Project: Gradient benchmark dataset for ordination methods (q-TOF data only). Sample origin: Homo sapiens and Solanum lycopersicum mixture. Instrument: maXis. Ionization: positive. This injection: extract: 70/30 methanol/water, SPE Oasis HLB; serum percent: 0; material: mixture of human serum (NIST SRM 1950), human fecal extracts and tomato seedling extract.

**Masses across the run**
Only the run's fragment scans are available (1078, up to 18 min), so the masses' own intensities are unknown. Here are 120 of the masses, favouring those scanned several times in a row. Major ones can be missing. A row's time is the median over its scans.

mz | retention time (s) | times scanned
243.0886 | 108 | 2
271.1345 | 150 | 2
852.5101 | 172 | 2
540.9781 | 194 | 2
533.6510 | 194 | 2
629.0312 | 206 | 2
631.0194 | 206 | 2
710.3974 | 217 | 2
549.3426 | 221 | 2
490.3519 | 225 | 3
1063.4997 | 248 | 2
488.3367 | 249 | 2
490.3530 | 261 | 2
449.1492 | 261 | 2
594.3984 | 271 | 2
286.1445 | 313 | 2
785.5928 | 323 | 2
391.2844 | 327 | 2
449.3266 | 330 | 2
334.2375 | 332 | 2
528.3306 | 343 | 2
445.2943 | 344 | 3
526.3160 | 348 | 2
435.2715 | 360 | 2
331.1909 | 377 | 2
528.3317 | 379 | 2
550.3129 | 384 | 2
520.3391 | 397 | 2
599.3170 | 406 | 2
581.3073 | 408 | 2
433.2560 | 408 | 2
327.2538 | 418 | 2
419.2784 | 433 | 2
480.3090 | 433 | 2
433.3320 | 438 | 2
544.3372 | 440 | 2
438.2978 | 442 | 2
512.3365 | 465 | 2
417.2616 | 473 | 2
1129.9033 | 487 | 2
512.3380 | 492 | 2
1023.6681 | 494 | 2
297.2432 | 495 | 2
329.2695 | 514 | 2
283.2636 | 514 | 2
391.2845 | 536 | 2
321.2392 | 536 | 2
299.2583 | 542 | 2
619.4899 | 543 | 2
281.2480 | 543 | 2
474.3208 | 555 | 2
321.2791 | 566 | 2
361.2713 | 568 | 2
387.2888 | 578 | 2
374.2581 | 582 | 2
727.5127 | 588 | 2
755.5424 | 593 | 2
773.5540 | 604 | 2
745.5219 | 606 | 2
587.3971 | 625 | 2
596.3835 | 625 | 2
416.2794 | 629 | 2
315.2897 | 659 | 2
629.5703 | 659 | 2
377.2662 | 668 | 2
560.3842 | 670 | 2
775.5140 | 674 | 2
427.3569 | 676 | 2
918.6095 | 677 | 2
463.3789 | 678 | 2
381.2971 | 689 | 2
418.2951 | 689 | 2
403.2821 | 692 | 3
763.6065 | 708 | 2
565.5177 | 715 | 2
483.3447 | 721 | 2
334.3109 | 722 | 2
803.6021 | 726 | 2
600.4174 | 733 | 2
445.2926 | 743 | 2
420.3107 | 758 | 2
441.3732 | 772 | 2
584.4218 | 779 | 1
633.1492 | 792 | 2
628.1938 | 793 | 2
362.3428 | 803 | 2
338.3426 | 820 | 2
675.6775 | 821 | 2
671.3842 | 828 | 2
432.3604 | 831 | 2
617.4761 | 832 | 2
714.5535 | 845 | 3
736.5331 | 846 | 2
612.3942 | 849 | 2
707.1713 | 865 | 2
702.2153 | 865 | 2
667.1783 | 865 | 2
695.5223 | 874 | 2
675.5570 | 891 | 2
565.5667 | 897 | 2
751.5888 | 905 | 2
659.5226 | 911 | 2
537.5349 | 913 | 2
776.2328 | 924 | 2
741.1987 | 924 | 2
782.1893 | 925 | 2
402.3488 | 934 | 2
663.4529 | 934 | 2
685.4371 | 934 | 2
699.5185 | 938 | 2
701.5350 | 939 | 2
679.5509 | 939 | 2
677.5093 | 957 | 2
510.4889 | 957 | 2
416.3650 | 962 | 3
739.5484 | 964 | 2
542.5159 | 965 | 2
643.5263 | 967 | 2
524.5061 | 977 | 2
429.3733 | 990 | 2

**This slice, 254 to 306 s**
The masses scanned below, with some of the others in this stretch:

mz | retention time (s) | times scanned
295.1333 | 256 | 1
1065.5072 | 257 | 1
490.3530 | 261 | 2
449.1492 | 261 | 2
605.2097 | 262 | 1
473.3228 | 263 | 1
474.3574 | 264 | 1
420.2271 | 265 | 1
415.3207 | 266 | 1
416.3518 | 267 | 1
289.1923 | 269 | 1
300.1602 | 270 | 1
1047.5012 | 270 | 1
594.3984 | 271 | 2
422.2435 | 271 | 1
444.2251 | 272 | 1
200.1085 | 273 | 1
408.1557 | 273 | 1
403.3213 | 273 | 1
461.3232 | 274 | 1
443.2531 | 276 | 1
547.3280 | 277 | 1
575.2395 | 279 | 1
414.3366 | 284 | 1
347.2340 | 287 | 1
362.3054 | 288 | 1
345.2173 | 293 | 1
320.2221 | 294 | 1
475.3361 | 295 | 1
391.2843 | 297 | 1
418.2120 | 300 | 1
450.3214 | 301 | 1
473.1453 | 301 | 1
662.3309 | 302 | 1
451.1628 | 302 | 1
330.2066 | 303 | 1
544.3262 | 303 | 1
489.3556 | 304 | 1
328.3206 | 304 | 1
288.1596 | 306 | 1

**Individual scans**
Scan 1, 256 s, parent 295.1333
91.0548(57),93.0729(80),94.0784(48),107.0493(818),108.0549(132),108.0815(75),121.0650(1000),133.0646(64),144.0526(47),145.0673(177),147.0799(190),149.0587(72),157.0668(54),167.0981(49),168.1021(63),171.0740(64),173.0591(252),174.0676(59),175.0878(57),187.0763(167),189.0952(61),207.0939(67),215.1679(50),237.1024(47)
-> Low-mass fragments fit 108.0815 C7H10N+, 91.0548 C7H7+. Formula: undetermined. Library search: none.

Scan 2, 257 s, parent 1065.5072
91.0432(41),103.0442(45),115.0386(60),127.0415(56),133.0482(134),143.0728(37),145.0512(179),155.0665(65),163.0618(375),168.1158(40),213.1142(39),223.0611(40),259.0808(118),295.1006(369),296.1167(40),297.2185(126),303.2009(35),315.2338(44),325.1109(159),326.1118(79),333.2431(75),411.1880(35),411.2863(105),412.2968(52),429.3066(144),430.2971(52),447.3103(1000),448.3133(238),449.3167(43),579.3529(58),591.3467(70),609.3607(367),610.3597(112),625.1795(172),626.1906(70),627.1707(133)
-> Ion formula probably C50H81O24+. A better scan would help confirm this.

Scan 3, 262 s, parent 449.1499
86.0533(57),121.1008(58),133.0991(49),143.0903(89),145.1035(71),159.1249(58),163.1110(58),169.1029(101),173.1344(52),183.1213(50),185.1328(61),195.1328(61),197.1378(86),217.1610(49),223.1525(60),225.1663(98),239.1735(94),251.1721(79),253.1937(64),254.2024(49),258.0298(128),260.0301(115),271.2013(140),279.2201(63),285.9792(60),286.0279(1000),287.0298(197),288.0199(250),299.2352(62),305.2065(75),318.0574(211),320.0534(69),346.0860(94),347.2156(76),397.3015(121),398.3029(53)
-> Likely formula C22H25ClN2O6 ([M+H]+, ion C22H26ClN2O6+). A better scan would help confirm this. (p = 0.84).
Fragment ions: 346.0860 C18H17ClNO4+; 318.0574 C19H11ClN2O+•; 288.0199 C15H9ClO4+•; 286.0279 C15H9ClNO3+; 225.1663 C17H21+; 217.1610 C15H21O+; 185.1328 C14H17+; 173.1344 C13H17+; 169.1029 C13H13+
Chance of each structure for C22H25ClN2O6 [M+H]+: CCOC(=O)c1c(COCCNC(C)=O)nc(C)c(C(=O)OC)c1-c1ccccc1Cl (in silico): 0.18; none of these: 0.82

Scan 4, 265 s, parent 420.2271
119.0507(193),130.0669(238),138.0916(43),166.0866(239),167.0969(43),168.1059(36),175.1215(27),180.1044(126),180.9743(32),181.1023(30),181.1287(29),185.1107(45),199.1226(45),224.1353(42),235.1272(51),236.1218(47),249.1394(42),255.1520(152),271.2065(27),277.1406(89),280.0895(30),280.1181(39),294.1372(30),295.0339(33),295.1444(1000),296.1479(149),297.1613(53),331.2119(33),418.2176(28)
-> Ion formula probably C25H30N3O3+. (p = 0.61).
Fragment ions: 297.1613 C18H21N2O2+; 295.1444 C18H19N2O2+; 255.1520 C16H19N2O+; 249.1394 C17H17N2+; 166.0866 C9H12NO2+; 138.0916 C8H12NO+; 130.0669 C9H8N+; 119.0507 C8H7O+

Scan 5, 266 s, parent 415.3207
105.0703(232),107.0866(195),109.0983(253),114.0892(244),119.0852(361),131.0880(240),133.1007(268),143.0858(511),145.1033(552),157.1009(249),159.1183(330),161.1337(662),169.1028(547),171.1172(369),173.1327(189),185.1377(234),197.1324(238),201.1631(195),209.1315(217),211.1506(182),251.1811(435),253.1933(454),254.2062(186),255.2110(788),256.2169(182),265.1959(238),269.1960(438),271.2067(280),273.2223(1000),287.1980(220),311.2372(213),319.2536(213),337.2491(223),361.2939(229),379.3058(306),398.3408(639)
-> The ion is C27H43O3+.

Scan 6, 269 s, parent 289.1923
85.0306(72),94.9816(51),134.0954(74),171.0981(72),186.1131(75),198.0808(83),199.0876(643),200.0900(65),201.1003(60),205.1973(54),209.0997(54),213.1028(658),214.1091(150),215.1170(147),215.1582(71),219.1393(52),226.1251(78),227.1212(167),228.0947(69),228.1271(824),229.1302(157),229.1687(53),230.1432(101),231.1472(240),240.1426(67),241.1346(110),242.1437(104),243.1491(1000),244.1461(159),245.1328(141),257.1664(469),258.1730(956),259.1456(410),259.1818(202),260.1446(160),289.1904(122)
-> Ion formula probably C17H25N2O2+. A better scan would help confirm this. (p = 0.72).
Fragment ions: 289.1904 precursor; 259.1818 C16H23N2O+ (CH2O lost); 259.1456 C15H19N2O2+ (C2H6 lost); 258.1730 C16H22N2O+•; 257.1664 C16H21N2O+ (CH4O lost); 244.1461 C16H20O2+•; 243.1491 C15H19N2O+ (C2H6O lost); 242.1437 C15H18N2O+•; 241.1346 C15H17N2O+; 230.1432 C14H18N2O+•; 228.1271 C14H16N2O+•; 226.1251 C15H16NO+; 219.1393 C14H19O2+ (C3H6N2 lost); 205.1973 C15H25+ (C2N2O2 lost)

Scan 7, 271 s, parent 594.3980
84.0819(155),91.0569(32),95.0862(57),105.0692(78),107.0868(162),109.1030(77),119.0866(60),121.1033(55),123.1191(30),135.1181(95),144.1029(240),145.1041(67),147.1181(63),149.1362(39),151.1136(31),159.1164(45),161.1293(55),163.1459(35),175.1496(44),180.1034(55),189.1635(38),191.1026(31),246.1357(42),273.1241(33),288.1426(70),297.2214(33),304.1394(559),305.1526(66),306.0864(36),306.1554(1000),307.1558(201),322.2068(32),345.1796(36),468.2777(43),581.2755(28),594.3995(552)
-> Low-mass fragments fit 147.1181 C11H15+, 135.1181 C10H15+, 119.0866 C9H11+, 107.0868 C8H11+, 95.0862 C7H11+, 84.0819 C5H10N+. Candidate ion formulas, none certain: C31H57NNaO8+, score 0.12. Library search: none.

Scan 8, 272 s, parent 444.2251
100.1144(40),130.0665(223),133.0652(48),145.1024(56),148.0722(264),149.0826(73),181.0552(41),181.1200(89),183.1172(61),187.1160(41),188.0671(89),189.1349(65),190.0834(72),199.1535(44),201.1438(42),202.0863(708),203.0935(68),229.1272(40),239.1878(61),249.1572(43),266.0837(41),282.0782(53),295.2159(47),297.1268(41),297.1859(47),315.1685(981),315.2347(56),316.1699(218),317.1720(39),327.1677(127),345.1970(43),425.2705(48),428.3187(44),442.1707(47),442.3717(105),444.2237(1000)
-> Low-mass fragments fit 145.1024 C11H13+, 130.0665 C9H8N+. Formula: undetermined. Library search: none.

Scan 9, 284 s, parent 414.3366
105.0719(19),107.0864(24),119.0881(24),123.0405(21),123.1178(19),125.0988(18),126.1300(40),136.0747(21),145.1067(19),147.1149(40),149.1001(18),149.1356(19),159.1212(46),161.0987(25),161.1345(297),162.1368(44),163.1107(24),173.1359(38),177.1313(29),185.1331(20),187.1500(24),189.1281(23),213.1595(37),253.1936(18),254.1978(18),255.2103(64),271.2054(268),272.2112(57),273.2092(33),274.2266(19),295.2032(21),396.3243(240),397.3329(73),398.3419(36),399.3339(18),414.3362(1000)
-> The ion is C27H44NO2+. A better scan would help confirm this.

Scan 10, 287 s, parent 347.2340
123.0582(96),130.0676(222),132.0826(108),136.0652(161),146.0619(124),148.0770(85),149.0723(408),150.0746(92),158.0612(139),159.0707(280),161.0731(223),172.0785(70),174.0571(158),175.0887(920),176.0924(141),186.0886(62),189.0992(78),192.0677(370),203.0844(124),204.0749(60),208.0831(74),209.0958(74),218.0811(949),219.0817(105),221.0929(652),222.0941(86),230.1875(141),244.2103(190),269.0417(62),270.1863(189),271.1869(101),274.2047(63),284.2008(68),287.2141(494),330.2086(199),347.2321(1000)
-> Neutral losses: NH3 to 330.2086, C2H4O2 to 287.2141. Candidate ion formulas, none certain: C20H31N2O3+, score 0.85. Top candidate: [M+H]+ of C20H30N2O3. Assuming C20H31N2O3+: fragment formulas: 330.2086 C20H28NO3+, 287.2141 C18H27N2O+, 284.2008 C19H26NO+, 270.1863 C18H24NO+, 221.0929 C11H13N2O3+, 218.0811 C12H12NO3+, 192.0677 C10H10NO3+, 175.0887 C10H11N2O+, 174.0571 C10H8NO2+, 158.0612 C10H8NO+, 149.0723 C8H9N2O+, 148.0770 C9H10NO+, 146.0619 C9H8NO+. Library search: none.

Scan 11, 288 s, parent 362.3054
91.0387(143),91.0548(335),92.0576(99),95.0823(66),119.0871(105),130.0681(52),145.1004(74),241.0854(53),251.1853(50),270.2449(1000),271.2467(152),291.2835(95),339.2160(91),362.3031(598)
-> Candidate ion formulas, none certain: C23H40NO2+, score 0.59. Top candidate: [M+H]+ of C23H39NO2. Assuming C23H40NO2+: peaks explained: 270.2449 C16H32NO2+, 119.0871 C9H11+, 91.0548 C7H7+. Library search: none.

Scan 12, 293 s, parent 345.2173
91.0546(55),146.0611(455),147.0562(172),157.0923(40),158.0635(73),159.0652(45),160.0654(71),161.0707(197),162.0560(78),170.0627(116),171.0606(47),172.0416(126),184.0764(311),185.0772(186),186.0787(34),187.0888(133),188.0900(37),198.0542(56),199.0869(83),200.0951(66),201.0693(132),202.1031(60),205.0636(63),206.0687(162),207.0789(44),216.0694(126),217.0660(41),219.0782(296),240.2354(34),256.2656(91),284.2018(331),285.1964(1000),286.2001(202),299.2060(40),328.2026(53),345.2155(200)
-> Neutral losses: C2H4O2 to 285.1964. Low-mass fragments fit 91.0546 C7H7+. Candidate ion formulas, none certain: C20H29N2O3+, score 0.43. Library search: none.

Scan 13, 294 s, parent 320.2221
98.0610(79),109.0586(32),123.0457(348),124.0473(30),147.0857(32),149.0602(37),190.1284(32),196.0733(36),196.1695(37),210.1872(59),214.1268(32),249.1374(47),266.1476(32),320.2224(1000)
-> Likely formula C19H29NO3 ([M+H]+, ion C19H30NO3+). (p = 0.76).
Fragment ions: 320.2224 precursor; 249.1374 C14H19NO3+•; 210.1872 C13H24NO+; 196.1695 C12H22NO+; 149.0602 C9H9O2+; 123.0457 C7H7O2+; 98.0610 C5H8NO+

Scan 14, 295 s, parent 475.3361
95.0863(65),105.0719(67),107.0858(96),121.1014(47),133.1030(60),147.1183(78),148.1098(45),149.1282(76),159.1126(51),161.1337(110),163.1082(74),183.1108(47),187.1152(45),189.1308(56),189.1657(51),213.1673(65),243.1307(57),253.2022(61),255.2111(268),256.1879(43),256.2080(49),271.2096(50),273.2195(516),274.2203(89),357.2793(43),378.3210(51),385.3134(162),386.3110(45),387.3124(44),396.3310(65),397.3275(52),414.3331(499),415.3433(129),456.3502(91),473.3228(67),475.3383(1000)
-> Low-mass fragments fit 163.1082 C6H15N2O3+, 161.1337 C12H17+, 149.1282 C6H17N2O2+, 147.1183 C11H15+, 133.1030 C10H13+, 121.1014 C9H13+, 107.0858 C8H11+, 95.0863 C7H11+. Formula: undetermined. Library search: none.

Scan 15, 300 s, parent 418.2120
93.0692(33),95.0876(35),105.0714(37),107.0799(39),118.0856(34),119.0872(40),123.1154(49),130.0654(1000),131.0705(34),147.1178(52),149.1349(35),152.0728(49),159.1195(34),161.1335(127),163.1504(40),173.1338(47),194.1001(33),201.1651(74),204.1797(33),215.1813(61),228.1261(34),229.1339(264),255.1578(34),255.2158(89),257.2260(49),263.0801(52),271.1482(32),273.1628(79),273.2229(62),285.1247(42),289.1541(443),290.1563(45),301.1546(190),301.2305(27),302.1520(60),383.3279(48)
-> Likely formula C25H27N3O3 ([M+H]+, ion C25H28N3O3+). (p = 0.80).
Fragment ions: 302.1520 C16H20N3O3+; 301.1546 C17H21N2O3+; 285.1247 C16H17N2O3+; 273.1628 C16H21N2O2+; 229.1339 C14H17N2O+; 215.1813 C16H23+; 201.1651 C15H21+; 173.1338 C13H17+; 161.1335 C12H17+; 147.1178 C11H15+; 130.0654 C9H8N+

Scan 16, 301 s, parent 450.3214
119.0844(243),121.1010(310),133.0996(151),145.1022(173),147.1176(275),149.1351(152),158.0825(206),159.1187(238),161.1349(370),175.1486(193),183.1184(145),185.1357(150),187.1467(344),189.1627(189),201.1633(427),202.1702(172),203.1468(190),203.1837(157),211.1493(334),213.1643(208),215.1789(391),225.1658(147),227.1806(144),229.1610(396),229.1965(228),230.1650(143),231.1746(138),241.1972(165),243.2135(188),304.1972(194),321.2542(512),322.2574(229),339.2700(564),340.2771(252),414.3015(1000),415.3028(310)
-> Tentatively Glycoursodeoxycholic acid, CC(CCC(=O)NCC(=O)O)C1CCC2C3C(O)CC4CC(O)CCC4(C)C3CCC12C (C26H43NO5, [M+H]+). (p = 0.65). Likely class: Steroids and steroid derivatives.
Fragment ions: 414.3015 C26H40NO3+ (2 H2O lost); 340.2771 C24H36O+•; 339.2700 C24H35O+; 243.2135 C18H27+; 241.1972 C18H25+; 231.1746 C16H23O+; 229.1965 C17H25+; 229.1610 C16H21O+; 227.1806 C17H23+; 225.1658 C17H21+; 213.1643 C16H21+; 211.1493 C16H19+; 183.1184 C14H15+; 175.1486 C13H19+; 159.1187 C12H15+; 158.0825 C7H12NO3+; 147.1176 C11H15+; 145.1022 C11H13+; 121.1010 C9H13+
Chance of each structure for C26H43NO5 [M+H]+: Glycoursodeoxycholic acid, CC(CCC(=O)NCC(=O)O)C1CCC2C3C(O)CC4CC(O)CCC4(C)C3CCC12C: 0.65; glycodeoxycholic acid, CC(CCC(=O)NCC(=O)O)C1CCC2C3CCC4CC(O)CCC4(C)C3CC(O)C12C: 0.03; none of these: 0.32

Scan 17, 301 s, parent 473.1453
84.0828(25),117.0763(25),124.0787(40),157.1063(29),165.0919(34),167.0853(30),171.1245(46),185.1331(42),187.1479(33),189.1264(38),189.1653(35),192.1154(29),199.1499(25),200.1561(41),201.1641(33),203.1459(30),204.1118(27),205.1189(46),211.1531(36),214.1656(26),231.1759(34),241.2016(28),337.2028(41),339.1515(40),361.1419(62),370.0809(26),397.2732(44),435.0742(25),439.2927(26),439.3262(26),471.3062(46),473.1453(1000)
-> [M+Na]+ of C22H27ClN2O6, probably N-acetylamlodipine, CCOC(=O)C1=C(COCCNC(C)=O)NC(C)=C(C(=O)OC)C1c1ccccc1Cl. Another ion of the same compound would help confirm this. (p = 0.72).
Fragment ions: 473.1453 precursor; 339.1515 C20H25ClNaO+; 231.1759 C16H23O+; 205.1189 C8H17N2O4+; 201.1641 C15H21+; 200.1561 C15H20+•; 199.1499 C15H19+; 192.1154 C9H19ClNO+; 189.1653 C14H21+; 189.1264 C11H18NaO+; 185.1331 C14H17+; 167.0853 C7H16ClO2+; 165.0919 C10H13O2+

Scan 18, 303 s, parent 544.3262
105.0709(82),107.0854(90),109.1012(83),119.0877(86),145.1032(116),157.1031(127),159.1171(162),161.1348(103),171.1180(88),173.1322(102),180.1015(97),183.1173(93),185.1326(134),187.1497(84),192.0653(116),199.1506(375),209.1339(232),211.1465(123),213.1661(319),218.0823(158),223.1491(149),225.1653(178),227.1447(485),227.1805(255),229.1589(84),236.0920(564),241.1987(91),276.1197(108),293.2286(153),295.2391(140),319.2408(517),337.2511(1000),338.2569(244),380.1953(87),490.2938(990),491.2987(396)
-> Likely formula C31H45NO7 ([M+H]+, ion C31H46NO7+). (p = 0.97). Likely class: Steroids and steroid derivatives.
Fragment ions: 490.2938 C28H42O7+•; 293.2286 C22H29+; 236.0920 C12H14NO4+; 229.1589 C16H21O+; 227.1805 C17H23+; 227.1447 C16H19O+; 225.1653 C17H21+; 223.1491 C17H19+; 218.0823 C12H12NO3+; 213.1661 C16H21+; 209.1339 C16H17+; 199.1506 C15H19+; 192.0653 C10H10NO3+; 187.1497 C14H19+; 185.1326 C14H17+; 183.1173 C14H15+; 171.1180 C13H15+; 159.1171 C12H15+; 157.1031 C12H13+; 109.1012 C8H13+; 107.0854 C8H11+; 105.0709 C8H9+
Chance of each structure for C31H45NO7 [M+H]+: CC(CCC(=O)Nc1ccc(O)c(C(=O)O)c1)C1CCC2C3C(O)CC4CC(O)CCC4(C)C3CC(O)C12C (in silico): 0.19; none of these: 0.81

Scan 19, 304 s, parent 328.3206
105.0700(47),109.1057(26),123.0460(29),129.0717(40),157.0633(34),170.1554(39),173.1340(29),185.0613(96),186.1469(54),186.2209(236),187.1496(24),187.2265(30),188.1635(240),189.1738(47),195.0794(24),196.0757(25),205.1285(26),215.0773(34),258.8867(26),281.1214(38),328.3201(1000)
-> Low-mass fragments fit 170.1554 C10H20NO+, 105.0700 C8H9+. Formula: undetermined. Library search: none.

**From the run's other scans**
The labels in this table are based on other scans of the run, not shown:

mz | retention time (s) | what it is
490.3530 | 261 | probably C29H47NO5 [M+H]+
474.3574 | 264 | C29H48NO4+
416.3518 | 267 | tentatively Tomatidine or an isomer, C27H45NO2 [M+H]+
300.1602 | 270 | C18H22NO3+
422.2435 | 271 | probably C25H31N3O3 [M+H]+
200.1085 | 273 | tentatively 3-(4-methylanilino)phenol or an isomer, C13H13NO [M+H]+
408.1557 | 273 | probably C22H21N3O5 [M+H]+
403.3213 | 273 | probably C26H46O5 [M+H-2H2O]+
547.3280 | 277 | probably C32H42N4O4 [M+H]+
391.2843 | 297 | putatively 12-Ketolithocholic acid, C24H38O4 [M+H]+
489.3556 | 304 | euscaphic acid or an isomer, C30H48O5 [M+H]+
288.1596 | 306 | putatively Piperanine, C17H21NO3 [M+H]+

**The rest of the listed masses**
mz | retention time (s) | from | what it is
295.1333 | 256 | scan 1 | unassigned
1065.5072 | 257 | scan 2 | tentatively C50H81O24+
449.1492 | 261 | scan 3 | probably C22H25ClN2O6 [M+H]+
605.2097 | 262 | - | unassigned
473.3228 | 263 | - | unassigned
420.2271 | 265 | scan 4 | tentatively C25H30N3O3+
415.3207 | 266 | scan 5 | probably C27H43O3+
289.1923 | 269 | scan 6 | tentatively C17H25N2O2+
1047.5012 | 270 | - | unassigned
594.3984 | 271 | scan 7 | unassigned
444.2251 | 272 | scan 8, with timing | probably [M+Na]+ of the molecule that gives 422.2435 (C25H31N3O3)
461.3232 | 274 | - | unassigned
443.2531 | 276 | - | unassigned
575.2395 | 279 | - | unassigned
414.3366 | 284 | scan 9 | probably C27H44NO2+
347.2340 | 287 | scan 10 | unassigned
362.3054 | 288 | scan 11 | unassigned
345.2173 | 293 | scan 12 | unassigned
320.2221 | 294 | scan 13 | probably C19H29NO3 [M+H]+
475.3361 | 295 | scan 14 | unassigned
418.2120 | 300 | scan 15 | probably C25H27N3O3 [M+H]+
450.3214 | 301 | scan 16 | tentatively Glycoursodeoxycholic acid, C26H43NO5 [M+H]+
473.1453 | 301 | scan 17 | likely N-acetylamlodipine, C22H27ClN2O6 [M+Na]+
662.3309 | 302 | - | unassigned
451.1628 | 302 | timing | probably [M+H]+ of the molecule that gives 473.1453 (likely N-acetylamlodipine)
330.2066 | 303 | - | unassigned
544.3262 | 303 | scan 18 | probably C31H45NO7 [M+H]+
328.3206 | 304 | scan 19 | unassigned

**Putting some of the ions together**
- At 271 s, 2 masses probably come from one molecule, C25H31N3O3: 422.2435 [M+H]+ and 444.2251 [M+Na]+.
- At 301 s, 2 masses probably come from one molecule, likely N-acetylamlodipine (C22H27ClN2O6): 473.1453 [M+Na]+ and 451.1628 [M+H]+.